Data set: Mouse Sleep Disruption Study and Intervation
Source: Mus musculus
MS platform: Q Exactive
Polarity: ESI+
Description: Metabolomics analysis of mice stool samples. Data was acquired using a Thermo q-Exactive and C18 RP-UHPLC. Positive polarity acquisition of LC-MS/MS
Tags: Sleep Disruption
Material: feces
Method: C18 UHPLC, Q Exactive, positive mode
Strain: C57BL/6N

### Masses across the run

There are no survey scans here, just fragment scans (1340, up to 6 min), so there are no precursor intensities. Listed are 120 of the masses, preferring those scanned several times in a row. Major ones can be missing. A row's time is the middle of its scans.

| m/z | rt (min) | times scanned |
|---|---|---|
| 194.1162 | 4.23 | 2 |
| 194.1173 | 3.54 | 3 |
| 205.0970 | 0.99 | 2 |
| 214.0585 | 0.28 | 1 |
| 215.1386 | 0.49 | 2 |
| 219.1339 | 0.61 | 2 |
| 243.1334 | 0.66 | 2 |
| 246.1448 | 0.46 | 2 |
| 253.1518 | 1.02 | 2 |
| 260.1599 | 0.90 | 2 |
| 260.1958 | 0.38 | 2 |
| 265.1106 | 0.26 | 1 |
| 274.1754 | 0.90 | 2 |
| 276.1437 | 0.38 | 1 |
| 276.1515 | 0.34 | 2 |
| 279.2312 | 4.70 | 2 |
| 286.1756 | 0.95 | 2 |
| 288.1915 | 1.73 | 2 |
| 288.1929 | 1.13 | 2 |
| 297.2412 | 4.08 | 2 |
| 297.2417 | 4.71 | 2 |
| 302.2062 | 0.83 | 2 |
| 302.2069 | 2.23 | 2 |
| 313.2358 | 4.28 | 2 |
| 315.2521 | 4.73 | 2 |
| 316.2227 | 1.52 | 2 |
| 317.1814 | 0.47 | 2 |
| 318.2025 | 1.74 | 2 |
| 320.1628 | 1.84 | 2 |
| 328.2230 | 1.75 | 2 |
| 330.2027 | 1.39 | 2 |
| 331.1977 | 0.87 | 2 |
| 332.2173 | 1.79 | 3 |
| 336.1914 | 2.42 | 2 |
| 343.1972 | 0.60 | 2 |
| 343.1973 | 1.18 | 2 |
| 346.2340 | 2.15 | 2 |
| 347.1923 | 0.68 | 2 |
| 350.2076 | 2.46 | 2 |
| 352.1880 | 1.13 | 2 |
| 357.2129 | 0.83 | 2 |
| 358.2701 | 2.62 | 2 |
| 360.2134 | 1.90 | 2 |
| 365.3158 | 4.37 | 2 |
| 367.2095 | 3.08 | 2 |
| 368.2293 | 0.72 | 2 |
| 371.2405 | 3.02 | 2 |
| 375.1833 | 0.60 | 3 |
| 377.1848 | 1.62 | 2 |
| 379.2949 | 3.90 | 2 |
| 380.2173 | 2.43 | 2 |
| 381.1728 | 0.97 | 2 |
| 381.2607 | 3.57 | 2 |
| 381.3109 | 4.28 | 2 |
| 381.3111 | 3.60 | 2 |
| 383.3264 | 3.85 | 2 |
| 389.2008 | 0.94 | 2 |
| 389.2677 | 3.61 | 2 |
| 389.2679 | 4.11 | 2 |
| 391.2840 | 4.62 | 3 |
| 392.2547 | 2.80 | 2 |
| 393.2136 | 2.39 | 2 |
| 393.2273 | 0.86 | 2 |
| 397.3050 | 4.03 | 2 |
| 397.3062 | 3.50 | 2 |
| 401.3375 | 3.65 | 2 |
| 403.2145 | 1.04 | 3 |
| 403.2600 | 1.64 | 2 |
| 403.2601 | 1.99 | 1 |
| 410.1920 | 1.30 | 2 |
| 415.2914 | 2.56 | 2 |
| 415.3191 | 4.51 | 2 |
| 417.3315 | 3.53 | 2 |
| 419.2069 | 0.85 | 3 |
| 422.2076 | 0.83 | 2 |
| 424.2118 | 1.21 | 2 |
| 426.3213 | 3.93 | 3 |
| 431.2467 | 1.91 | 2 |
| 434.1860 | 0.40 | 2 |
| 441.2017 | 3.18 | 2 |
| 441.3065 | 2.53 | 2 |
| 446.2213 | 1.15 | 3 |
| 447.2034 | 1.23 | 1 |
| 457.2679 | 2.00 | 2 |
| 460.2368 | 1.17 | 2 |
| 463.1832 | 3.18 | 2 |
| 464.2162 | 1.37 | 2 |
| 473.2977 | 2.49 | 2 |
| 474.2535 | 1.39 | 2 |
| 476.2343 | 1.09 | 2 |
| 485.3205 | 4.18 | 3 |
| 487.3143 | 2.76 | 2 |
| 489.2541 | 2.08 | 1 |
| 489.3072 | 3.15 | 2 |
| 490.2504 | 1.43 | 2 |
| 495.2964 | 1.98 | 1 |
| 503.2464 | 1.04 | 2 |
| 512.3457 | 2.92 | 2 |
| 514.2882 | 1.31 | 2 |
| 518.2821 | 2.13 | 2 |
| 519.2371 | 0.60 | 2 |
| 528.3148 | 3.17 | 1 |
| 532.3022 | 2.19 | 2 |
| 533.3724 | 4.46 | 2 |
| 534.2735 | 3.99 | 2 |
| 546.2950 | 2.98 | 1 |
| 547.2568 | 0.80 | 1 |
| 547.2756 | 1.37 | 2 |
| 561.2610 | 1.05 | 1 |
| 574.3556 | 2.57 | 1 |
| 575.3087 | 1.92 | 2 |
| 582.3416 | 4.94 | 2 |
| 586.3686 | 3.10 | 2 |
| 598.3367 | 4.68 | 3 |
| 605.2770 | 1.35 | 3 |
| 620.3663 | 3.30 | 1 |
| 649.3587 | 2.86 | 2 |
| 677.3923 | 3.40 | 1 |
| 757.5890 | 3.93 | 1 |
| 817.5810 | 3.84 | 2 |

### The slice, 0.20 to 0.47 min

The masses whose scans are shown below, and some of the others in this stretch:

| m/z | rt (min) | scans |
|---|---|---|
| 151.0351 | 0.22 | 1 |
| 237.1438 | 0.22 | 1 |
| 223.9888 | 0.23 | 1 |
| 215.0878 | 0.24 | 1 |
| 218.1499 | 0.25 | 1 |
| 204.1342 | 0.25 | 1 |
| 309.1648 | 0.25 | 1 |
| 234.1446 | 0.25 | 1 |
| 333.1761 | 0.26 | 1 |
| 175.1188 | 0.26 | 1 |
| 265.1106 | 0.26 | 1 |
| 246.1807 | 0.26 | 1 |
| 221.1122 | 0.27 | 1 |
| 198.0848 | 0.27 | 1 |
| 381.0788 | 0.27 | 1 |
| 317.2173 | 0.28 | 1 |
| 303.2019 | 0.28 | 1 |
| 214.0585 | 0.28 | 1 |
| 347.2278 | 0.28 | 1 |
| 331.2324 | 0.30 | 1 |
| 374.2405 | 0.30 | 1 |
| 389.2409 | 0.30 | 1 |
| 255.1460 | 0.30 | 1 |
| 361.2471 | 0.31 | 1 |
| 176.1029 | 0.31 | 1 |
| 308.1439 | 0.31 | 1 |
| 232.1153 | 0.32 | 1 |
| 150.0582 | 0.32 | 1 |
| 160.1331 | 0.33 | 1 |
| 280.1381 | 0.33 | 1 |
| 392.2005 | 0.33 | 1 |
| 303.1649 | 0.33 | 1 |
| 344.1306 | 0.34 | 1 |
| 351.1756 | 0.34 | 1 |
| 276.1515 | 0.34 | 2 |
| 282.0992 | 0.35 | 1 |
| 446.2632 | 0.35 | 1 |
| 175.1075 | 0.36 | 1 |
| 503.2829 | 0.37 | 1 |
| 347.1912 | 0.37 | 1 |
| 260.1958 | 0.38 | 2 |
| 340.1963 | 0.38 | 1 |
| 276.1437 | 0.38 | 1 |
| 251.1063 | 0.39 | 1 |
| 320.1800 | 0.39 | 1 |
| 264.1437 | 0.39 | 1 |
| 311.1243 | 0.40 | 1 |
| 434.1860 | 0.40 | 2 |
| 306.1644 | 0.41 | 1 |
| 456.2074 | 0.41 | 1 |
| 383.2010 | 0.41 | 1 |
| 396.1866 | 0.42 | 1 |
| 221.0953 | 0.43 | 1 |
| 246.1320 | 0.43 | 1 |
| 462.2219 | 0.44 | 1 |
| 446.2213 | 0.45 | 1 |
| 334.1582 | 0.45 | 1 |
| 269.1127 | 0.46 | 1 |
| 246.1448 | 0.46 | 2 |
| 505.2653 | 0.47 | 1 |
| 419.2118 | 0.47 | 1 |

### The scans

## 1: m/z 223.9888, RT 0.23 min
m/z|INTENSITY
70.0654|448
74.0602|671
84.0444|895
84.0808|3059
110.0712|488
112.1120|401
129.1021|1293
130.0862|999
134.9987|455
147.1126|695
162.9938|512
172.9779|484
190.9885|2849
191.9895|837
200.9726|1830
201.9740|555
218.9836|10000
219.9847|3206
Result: Likely metal adduct ion. Estimated probability 0.58.

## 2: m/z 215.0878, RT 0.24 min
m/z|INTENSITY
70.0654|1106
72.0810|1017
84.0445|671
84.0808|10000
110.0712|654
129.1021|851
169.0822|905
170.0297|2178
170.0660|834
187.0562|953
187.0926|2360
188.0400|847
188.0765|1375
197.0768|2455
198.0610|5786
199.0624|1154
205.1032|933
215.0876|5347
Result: Neutral losses: NH3 to 198.0610, H2O to 197.0768, CO to 187.0926, C2H7N to 170.0297. Formula: undetermined. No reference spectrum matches.

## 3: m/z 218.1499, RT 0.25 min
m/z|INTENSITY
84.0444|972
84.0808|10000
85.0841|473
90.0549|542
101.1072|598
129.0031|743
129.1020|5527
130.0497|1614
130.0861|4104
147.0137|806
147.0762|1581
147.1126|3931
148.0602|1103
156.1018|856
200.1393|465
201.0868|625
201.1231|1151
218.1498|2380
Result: Fragments: 147.1126 C6H15N2O2+, 130.0861 C6H12NO2+, 84.0808 C5H10N+. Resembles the [M+H]+ spectrum of a known compound (NC(CCCCNC(=O)CCC(N)C(=O)O)C(=O)O, m/z 276.1554); the precursor differs by -C2H2O2. 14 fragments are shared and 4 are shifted. Formula C9H19N3O3, [M+H]+. The scaffold is a hypothesis.

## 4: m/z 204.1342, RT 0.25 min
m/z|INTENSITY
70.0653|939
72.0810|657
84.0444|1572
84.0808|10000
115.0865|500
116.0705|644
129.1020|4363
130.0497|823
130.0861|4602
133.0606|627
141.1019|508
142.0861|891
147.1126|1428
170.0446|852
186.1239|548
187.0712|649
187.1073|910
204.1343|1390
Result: Fragments: 130.0861 C6H12NO2+, 84.0808 C5H10N+. Ion formula C8H18N3O3+; adduct and structure open. Estimated probability 1.00. Likely class: Carboxylic acids and derivatives.

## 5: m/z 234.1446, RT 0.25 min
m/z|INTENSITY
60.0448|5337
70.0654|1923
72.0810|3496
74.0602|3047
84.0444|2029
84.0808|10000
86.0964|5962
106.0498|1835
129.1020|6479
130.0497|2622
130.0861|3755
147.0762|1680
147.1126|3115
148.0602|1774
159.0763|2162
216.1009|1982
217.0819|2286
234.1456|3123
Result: Peaks explained: 130.0861 C6H12NO2+, 86.0964 C5H12N+, 84.0808 C5H10N+, 60.0448 C2H6NO+. Likely formula C9H19N3O4 ([M+H]+, ion C9H20N3O4+). Estimated probability 0.96.
Ranked candidates for C9H19N3O4 [M+H]+: Seryl-lysine, NCCCCC(NC(=O)C(N)CO)C(=O)O (0.12) | something else (0.88)

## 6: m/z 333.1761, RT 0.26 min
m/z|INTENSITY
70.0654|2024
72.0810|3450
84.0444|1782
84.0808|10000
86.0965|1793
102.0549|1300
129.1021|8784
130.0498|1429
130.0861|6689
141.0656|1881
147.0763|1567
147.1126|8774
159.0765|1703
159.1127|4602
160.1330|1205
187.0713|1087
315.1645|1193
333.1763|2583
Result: Peaks explained: 159.1127 C7H15N2O2+, 147.1126 C6H15N2O2+, 130.0861 C6H12NO2+, 84.0808 C5H10N+. Tentative composition C13H25N4O6+. Estimated probability 0.65.

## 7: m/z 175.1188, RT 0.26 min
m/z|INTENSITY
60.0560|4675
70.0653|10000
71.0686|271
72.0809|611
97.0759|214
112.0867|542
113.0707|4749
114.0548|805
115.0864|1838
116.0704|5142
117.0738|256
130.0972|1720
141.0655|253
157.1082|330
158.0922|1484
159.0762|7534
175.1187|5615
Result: Neutral losses: NH3 to 158.0922, CH3NO to 130.0972. Peaks explained: 116.0704 C5H10NO2+, 115.0864 C5H11N2O+, 113.0707 C5H9N2O+, 70.0653 C4H8N+. Likely Arginine, NC(N)=NCCCC(N)C(=O)O (C6H14N4O2, [M+H]+). Estimated probability 0.88. Likely class: Carboxylic acids and derivatives.
Ranked candidates for C6H14N4O2 [M+H]+: Arginine, NC(N)=NCCCC(N)C(=O)O (0.88) | something else (0.12)

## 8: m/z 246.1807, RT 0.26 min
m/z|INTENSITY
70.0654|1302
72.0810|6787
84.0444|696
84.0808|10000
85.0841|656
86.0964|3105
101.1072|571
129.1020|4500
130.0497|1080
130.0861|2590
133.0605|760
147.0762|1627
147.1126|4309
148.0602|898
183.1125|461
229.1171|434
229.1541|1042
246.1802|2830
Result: Fragment formulas: 147.1126 C6H15N2O2+, 84.0808 C5H10N+, 72.0810 C4H10N+. Likely formula C11H23N3O3 ([M+H]+, ion C11H24N3O3+). Estimated probability 0.94. Likely class: Carboxylic acids and derivatives.
Ranked candidates for C11H23N3O3 [M+H]+: Valyllysine, CC(C)C(N)C(=O)NC(CCCCN)C(=O)O (0.39) | Lysylvaline, CC(C)C(NC(=O)C(N)CCCCN)C(=O)O (0.05) | something else (0.56)

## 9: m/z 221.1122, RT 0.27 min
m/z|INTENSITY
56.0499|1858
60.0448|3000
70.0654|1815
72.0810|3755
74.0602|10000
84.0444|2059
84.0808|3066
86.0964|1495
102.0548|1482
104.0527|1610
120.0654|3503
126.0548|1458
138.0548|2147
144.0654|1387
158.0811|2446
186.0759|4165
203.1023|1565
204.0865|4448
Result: Fragments: 204.0865 C8H14NO5+, 186.0759 C8H12NO4+, 74.0602 C3H8NO+. Likely formula C8H16N2O5 ([M+H]+, ion C8H17N2O5+). Estimated probability 0.88. Likely class: Carboxylic acids and derivatives.
Ranked candidates: threonyl-threonine, CC(O)C(N)C(=O)NC(C(=O)O)C(C)O as [M+H]+ (0.30) | 3-hydroxy-2-(3-oxobutanoylamino)butanoic acid, CC(=O)CC(=O)NC(C(=O)O)C(C)O as [M+NH4]+ (0.03) | something else (0.67)

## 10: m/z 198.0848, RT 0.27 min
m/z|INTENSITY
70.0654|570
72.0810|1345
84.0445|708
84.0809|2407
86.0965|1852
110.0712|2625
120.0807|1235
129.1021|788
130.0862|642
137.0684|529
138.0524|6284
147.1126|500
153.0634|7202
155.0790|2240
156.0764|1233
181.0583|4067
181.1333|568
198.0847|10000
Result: Neutral losses: NH3 to 181.0583, HNCO to 155.0790, CH3NO to 153.0634. Peaks explained: 153.0634 C5H10N2NaO2+, 138.0524 C5H9NNaO2+. Likely Citrulline, NC(=O)NCCCC(N)C(=O)O (C6H13N3O3, [M+Na]+). Estimated probability 0.79.
Ranked candidates for C6H13N3O3 [M+Na]+: Citrulline, NC(=O)NCCCC(N)C(=O)O (0.79) | something else (0.21)

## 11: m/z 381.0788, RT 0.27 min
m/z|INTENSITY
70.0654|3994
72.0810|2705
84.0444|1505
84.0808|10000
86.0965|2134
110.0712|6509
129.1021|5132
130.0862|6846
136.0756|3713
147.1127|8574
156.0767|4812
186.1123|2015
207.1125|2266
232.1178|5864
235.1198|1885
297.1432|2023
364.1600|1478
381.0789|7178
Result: Small ions: 147.1127 C6H15N2O2+, 130.0862 C6H12NO2+, 110.0712 C5H8N3+, 84.0808 C5H10N+, 70.0654 C4H8N+. Possible markers: 110.0712 (histidine immonium), 84.0808 (lysine or pipecolate immonium), 70.0654 (proline immonium). Formula: undetermined. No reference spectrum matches.

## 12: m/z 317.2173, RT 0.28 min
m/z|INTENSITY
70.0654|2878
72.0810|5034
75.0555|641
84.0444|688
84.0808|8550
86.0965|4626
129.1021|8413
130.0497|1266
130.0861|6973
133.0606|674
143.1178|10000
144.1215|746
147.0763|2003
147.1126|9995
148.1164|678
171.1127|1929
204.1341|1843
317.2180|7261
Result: Fragments: 147.1126 C6H15N2O2+, 143.1178 C7H15N2O+. Likely formula C14H28N4O4 ([M+H]+, ion C14H29N4O4+). Estimated probability 0.98. Likely class: Polypeptides.
Ranked candidates for C14H28N4O4 [M+H]+: leucylglycyllysine, CC(C)CC(N)C(=O)NCC(=O)NC(CCCCN)C(=O)O (0.09) | isoleucylglycyllysine, CCC(C)C(N)C(=O)NCC(=O)NC(CCCCN)C(=O)O (0.07) | glycylisoleucyllysine, CCC(C)C(NC(=O)CN)C(=O)NC(CCCCN)C(=O)O (0.04) | something else (0.80)

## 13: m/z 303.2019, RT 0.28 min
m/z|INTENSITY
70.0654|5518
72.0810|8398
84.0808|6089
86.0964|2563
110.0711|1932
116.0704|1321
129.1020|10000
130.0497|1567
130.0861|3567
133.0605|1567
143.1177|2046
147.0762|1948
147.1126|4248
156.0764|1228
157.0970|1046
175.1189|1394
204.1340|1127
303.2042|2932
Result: Assigned ions: 147.1126 C6H15N2O2+, 84.0808 C5H10N+, 72.0810 C4H10N+, 70.0654 C4H8N+. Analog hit: leucylvalyllysine | CC(C)CC(N)C(=O)NC(C(=O)NC(CCCCN)C(=O)O)C(C)C | [M+H]+ | delta -56.0626 | -C4H8. 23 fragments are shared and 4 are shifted. So [M+H]+ of C13H26N4O4. The scaffold is a hypothesis.

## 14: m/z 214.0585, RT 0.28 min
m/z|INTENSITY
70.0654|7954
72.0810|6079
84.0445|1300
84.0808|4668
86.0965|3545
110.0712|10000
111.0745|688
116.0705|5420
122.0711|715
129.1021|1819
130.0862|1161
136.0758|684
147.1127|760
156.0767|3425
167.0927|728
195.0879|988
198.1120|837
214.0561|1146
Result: Elutes with scan 10, and the two masses fit one molecule, C6H13N3O3, as [M+Na]+ there and [M+K]+ here. So this ion is probably C6H13KN3O3+.
Ranked candidates for C6H13N3O3 [M+K]+: Citrulline, NC(=O)NCCCC(N)C(=O)O (0.42) | something else (0.58)

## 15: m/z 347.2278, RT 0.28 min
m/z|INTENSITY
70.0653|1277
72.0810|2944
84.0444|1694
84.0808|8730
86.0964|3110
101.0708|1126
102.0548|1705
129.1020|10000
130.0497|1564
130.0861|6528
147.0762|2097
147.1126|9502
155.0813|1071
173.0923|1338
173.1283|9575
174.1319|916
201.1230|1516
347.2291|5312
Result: Fragment formulas: 173.1283 C8H17N2O2+, 147.1126 C6H15N2O2+, 130.0861 C6H12NO2+, 84.0808 C5H10N+. Likely formula C15H30N4O5 ([M+H]+, ion C15H31N4O5+). Estimated probability 0.98. Likely class: Polypeptides.
Ranked candidates for C15H30N4O5 [M+H]+: isoleucylseryllysine, CCC(C)C(N)C(=O)NC(CO)C(=O)NC(CCCCN)C(=O)O (0.13) | Leu-Ser-Lys, CC(C)CC(N)C(=O)NC(CO)C(=O)NC(CCCCN)C(=O)O (0.09) | serylisoleucyllysine, CCC(C)C(NC(=O)C(N)CO)C(=O)NC(CCCCN)C(=O)O (0.06) | serylleucyllysine, CC(C)CC(NC(=O)C(N)CO)C(=O)NC(CCCCN)C(=O)O (0.05) | something else (0.67)

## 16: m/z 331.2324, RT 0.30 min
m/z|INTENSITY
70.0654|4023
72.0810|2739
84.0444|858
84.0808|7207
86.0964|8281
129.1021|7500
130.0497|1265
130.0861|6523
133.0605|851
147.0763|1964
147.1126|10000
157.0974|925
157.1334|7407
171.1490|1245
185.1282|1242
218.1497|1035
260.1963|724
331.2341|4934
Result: Fragment formulas: 157.1334 C8H17N2O+, 147.1126 C6H15N2O2+, 86.0964 C5H12N+. [M+H]+ of C15H30N4O4; a weak lead is alanylisoleucyllysine, CCC(C)C(NC(=O)C(C)N)C(=O)NC(CCCCN)C(=O)O or something close to it. Estimated probability 0.51. Likely class: Polypeptides.
Ranked candidates for C15H30N4O4 [M+H]+: alanylisoleucyllysine, CCC(C)C(NC(=O)C(C)N)C(=O)NC(CCCCN)C(=O)O (0.08) | alanylleucyllysine, CC(C)CC(NC(=O)C(C)N)C(=O)NC(CCCCN)C(=O)O (0.06) | something else (0.86)

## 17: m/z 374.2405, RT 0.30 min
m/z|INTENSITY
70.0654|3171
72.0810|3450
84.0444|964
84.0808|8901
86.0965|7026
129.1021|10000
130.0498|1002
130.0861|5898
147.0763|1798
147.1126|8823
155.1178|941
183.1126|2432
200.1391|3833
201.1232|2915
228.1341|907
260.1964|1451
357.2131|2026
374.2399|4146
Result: Neutral losses: NH3 to 357.2131. Assigned product ions: 147.1126 C6H15N2O2+, 86.0965 C5H12N+, 84.0808 C5H10N+. [M+H]+ of C16H31N5O5; a weak lead is asparagylleucyllysine, CC(C)CC(NC(=O)C(N)CC(N)=O)C(=O)NC(CCCCN)C(=O)O or something close to it. Estimated probability 0.51. Likely class: Polypeptides.
Ranked candidates for C16H31N5O5 [M+H]+: asparagylleucyllysine, CC(C)CC(NC(=O)C(N)CC(N)=O)C(=O)NC(CCCCN)C(=O)O (0.21) | asparagylisoleucyllysine, CCC(C)C(NC(=O)C(N)CC(N)=O)C(=O)NC(CCCCN)C(=O)O (0.07) | something else (0.72)

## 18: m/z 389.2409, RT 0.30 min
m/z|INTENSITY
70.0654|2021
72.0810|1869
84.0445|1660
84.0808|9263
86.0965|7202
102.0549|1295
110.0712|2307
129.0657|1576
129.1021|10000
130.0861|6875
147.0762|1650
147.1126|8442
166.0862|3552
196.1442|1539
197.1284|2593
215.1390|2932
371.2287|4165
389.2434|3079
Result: Fragments: 147.1126 C6H15N2O2+, 86.0965 C5H12N+, 84.0808 C5H10N+. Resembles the [M+H]+ spectrum of glutaminylleucyllysine (CC(C)CC(NC(=O)C(N)CCC(N)=O)C(=O)NC(CCCCN)C(=O)O, m/z 388.2554); the precursor differs by +O -HN. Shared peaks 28, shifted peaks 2. So [M+H]+ of C17H32N4O6. Most simply NH replaced by O (such as amide to acid), position undetermined. Treat the relationship as a lead only.

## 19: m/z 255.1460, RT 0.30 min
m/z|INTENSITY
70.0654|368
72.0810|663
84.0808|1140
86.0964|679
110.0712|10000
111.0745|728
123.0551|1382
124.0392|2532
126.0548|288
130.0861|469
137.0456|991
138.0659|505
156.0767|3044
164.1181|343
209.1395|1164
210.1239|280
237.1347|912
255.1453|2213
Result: The precursor loses CH2O2 (formic acid (or H2O + CO)) to 209.1395. Characteristic ions: 110.0712 histidine immonium. Level 3: C11H18N4O3 | [M+H]+ | histidyl-dl-valine or isomer | CC(C)C(NC(=O)C(N)Cc1c[nH]cn1)C(=O)O. (Carboxylic acids and derivatives)

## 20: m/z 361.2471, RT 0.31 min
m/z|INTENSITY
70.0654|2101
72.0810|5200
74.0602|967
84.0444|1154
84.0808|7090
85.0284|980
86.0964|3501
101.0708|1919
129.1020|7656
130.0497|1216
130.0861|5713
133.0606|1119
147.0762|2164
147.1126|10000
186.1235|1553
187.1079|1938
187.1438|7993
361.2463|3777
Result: Small ions: 147.1126 C6H15N2O2+, 147.0762 C5H11N2O3+, 86.0964 C5H12N+, 84.0808 C5H10N+, 72.0810 C4H10N+. Possible markers: 86.0964 (leucine or isoleucine immonium), 84.0808 (lysine or pipecolate immonium). Tentative formulas, best first: C21H33N2O3+, score 0.35. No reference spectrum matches.

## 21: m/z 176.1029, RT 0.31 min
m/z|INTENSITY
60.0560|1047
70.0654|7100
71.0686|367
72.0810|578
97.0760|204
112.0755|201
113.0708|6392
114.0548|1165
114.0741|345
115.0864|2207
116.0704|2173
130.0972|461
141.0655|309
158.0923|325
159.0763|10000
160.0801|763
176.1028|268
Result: Appears at about the same time as scan 10, and together they fit one molecule, C6H13N3O3, as [M+Na]+ there and [M+H]+ here. Losses: H3N (ammonia) to 159.0763. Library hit: Citrulline; C6H13N3O3; [M+H]+; C(CCC(N)C(=O)O)NC(N)=O. Compound class: Organic acids and derivatives / Carboxylic acids and derivatives.

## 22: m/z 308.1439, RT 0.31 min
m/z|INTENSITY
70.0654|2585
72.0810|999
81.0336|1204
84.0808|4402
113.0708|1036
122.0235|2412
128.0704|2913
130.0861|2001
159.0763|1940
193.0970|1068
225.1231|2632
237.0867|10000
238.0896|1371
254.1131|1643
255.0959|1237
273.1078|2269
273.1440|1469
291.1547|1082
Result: Neutral losses: H2O + NH3 to 273.1078, 3 H2O to 254.1131. Small ions: 159.0763 C6H11N2O3+, 113.0708 C5H9N2O+, 84.0808 C5H10N+, 81.0336 C5H5O+, 70.0654 C4H8N+. Possible markers: 84.0808 (lysine or pipecolate immonium), 70.0654 (proline immonium). Formula: undetermined. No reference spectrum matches.

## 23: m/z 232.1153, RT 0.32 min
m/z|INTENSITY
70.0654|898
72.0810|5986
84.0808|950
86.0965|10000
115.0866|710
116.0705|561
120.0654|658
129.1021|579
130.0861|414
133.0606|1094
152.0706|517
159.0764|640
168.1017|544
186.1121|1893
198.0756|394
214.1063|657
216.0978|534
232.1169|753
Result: Tentative formulas, best first: C14H18NS+, score 0.56. Top candidate: [M+H]+ of C14H17NS. Assuming C14H18NS+: fragments: 86.0965 C5H12N+, 84.0808 C5H10N+, 72.0810 C4H10N+, 70.0654 C4H8N+. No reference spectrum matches.

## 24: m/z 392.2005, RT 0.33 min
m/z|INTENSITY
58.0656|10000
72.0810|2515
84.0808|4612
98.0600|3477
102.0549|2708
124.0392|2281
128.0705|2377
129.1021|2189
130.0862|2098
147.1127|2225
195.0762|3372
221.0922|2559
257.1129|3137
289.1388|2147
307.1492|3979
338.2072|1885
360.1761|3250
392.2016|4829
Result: Tentative composition C16H30N3O8+. Another ion of the same compound would help confirm this. Estimated probability 0.61.

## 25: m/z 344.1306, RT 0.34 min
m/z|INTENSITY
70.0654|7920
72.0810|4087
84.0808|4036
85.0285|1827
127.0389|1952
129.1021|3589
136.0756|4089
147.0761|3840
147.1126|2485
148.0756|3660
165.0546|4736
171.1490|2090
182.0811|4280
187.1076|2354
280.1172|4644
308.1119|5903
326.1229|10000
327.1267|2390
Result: Tentative composition C13H23NNaO8+. Another ion of the same compound would help confirm this. Estimated probability 0.71.

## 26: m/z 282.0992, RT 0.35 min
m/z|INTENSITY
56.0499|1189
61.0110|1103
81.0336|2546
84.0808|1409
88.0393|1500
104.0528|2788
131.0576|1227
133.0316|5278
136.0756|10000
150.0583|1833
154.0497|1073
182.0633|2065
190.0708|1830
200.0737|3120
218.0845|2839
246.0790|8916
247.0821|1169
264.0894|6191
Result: Neutral losses: H2O to 264.0894, 2 H2O to 246.0790, CH2O2 + H2O to 218.0845, C5H8O4 to 150.0583. Fragments: 264.0894 C10H18NO5S+, 246.0790 C10H16NO4S+. Likely formula C10H19NO6S ([M+H]+, ion C10H20NO6S+). Estimated probability 0.86.
Ranked candidates for C10H19NO6S [M+H]+: CSCCC(NCC(=O)C(O)C(O)CO)C(=O)O (0.12) | something else (0.88)

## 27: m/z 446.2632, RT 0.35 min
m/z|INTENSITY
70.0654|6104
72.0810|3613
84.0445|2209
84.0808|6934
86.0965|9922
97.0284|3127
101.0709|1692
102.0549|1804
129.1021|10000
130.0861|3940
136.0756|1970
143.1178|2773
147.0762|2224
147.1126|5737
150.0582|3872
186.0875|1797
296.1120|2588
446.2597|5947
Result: Likely formula C19H35N5O7 ([M+H]+, ion C19H36N5O7+). A better scan would help confirm this. Estimated probability 0.80.

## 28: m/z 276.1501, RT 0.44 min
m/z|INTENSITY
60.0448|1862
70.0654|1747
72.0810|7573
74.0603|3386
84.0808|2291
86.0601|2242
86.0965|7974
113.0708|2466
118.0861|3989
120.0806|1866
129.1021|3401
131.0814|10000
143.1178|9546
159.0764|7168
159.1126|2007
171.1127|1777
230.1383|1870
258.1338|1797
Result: Small ions: 131.0814 C5H11N2O2+, 113.0708 C5H9N2O+, 86.0965 C5H12N+, 74.0603 C3H8NO+, 72.0810 C4H10N+. Possible markers: 86.0965 (leucine or isoleucine immonium). Formula: undetermined. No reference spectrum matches.

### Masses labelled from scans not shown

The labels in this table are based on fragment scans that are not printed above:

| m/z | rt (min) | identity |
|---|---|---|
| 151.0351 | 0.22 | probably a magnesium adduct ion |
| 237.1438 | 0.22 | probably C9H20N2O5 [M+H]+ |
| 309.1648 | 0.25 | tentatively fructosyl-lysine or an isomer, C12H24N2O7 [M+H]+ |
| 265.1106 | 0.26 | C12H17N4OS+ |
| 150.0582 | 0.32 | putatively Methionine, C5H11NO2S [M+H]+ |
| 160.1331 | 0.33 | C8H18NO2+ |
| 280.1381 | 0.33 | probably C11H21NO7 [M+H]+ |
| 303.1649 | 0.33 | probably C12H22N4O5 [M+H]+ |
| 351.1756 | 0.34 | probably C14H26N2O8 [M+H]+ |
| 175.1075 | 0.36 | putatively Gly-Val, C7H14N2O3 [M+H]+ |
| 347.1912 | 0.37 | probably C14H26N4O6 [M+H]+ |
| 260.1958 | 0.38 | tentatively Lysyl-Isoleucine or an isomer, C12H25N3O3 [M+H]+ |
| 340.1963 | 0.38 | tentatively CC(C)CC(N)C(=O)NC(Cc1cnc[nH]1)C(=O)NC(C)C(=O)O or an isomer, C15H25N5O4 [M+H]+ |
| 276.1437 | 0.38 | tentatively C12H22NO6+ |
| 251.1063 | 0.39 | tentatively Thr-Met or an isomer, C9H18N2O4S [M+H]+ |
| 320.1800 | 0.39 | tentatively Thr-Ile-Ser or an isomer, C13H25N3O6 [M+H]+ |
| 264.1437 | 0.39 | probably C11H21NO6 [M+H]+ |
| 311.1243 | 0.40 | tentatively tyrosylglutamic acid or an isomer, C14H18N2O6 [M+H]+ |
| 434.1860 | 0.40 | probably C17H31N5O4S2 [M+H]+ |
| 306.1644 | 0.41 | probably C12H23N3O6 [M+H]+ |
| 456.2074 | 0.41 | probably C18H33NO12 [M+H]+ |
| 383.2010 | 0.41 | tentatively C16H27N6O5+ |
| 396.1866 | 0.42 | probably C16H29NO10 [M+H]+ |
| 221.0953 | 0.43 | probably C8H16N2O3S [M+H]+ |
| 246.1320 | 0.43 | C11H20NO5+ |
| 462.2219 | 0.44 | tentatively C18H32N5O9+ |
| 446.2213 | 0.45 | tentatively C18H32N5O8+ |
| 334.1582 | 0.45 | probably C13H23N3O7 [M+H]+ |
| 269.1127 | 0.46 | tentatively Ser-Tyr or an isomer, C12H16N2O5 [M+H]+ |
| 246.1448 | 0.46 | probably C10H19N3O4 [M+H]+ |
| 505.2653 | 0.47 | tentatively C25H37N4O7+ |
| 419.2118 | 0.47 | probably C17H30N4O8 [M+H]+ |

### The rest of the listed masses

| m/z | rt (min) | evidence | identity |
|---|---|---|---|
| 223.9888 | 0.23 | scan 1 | probably a metal adduct ion |
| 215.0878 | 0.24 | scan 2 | unknown |
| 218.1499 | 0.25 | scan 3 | probably C9H19N3O3 [M+H]+ |
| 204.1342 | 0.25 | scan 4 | C8H18N3O3+ |
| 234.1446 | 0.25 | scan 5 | probably C9H19N3O4 [M+H]+ |
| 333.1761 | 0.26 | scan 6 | tentatively C13H25N4O6+ |
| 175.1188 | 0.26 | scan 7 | likely Arginine, C6H14N4O2 [M+H]+ |
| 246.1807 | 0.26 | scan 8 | probably C11H23N3O3 [M+H]+ |
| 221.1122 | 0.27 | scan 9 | probably C8H16N2O5 [M+H]+ |
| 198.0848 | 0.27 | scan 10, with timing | probably [M+Na]+ of the molecule that gives 176.1029 (putatively Citrulline) |
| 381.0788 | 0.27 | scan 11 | unknown |
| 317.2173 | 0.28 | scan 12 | probably C14H28N4O4 [M+H]+ |
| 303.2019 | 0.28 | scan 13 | probably C13H26N4O4 [M+H]+ |
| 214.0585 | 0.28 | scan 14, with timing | probably [M+K]+ of the molecule that gives 176.1029 (putatively Citrulline) |
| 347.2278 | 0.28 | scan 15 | probably C15H30N4O5 [M+H]+ |
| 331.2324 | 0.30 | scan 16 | tentatively alanylisoleucyllysine or an isomer, C15H30N4O4 [M+H]+ |
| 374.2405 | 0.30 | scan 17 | tentatively asparagylleucyllysine or an isomer, C16H31N5O5 [M+H]+ |
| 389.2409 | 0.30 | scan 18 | probably C17H32N4O6 [M+H]+ |
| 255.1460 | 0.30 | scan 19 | tentatively histidyl-dl-valine or an isomer, C11H18N4O3 [M+H]+ |
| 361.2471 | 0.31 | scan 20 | unknown |
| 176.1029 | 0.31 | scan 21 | putatively Citrulline, C6H13N3O3 [M+H]+ |
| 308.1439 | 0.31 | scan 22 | unknown |
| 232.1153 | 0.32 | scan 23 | unknown |
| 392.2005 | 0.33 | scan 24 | tentatively C16H30N3O8+ |
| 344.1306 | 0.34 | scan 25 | tentatively C13H23NNaO8+ |
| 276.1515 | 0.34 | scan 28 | unknown |
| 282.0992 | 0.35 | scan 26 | probably C10H19NO6S [M+H]+ |
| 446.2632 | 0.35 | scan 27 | probably C19H35N5O7 [M+H]+ |
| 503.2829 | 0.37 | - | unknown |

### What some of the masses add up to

- At 0.31 min, 3 masses probably come from one molecule, putatively Citrulline (C6H13N3O3): 176.1029 [M+H]+, 198.0848 [M+Na]+ and 214.0585 [M+K]+.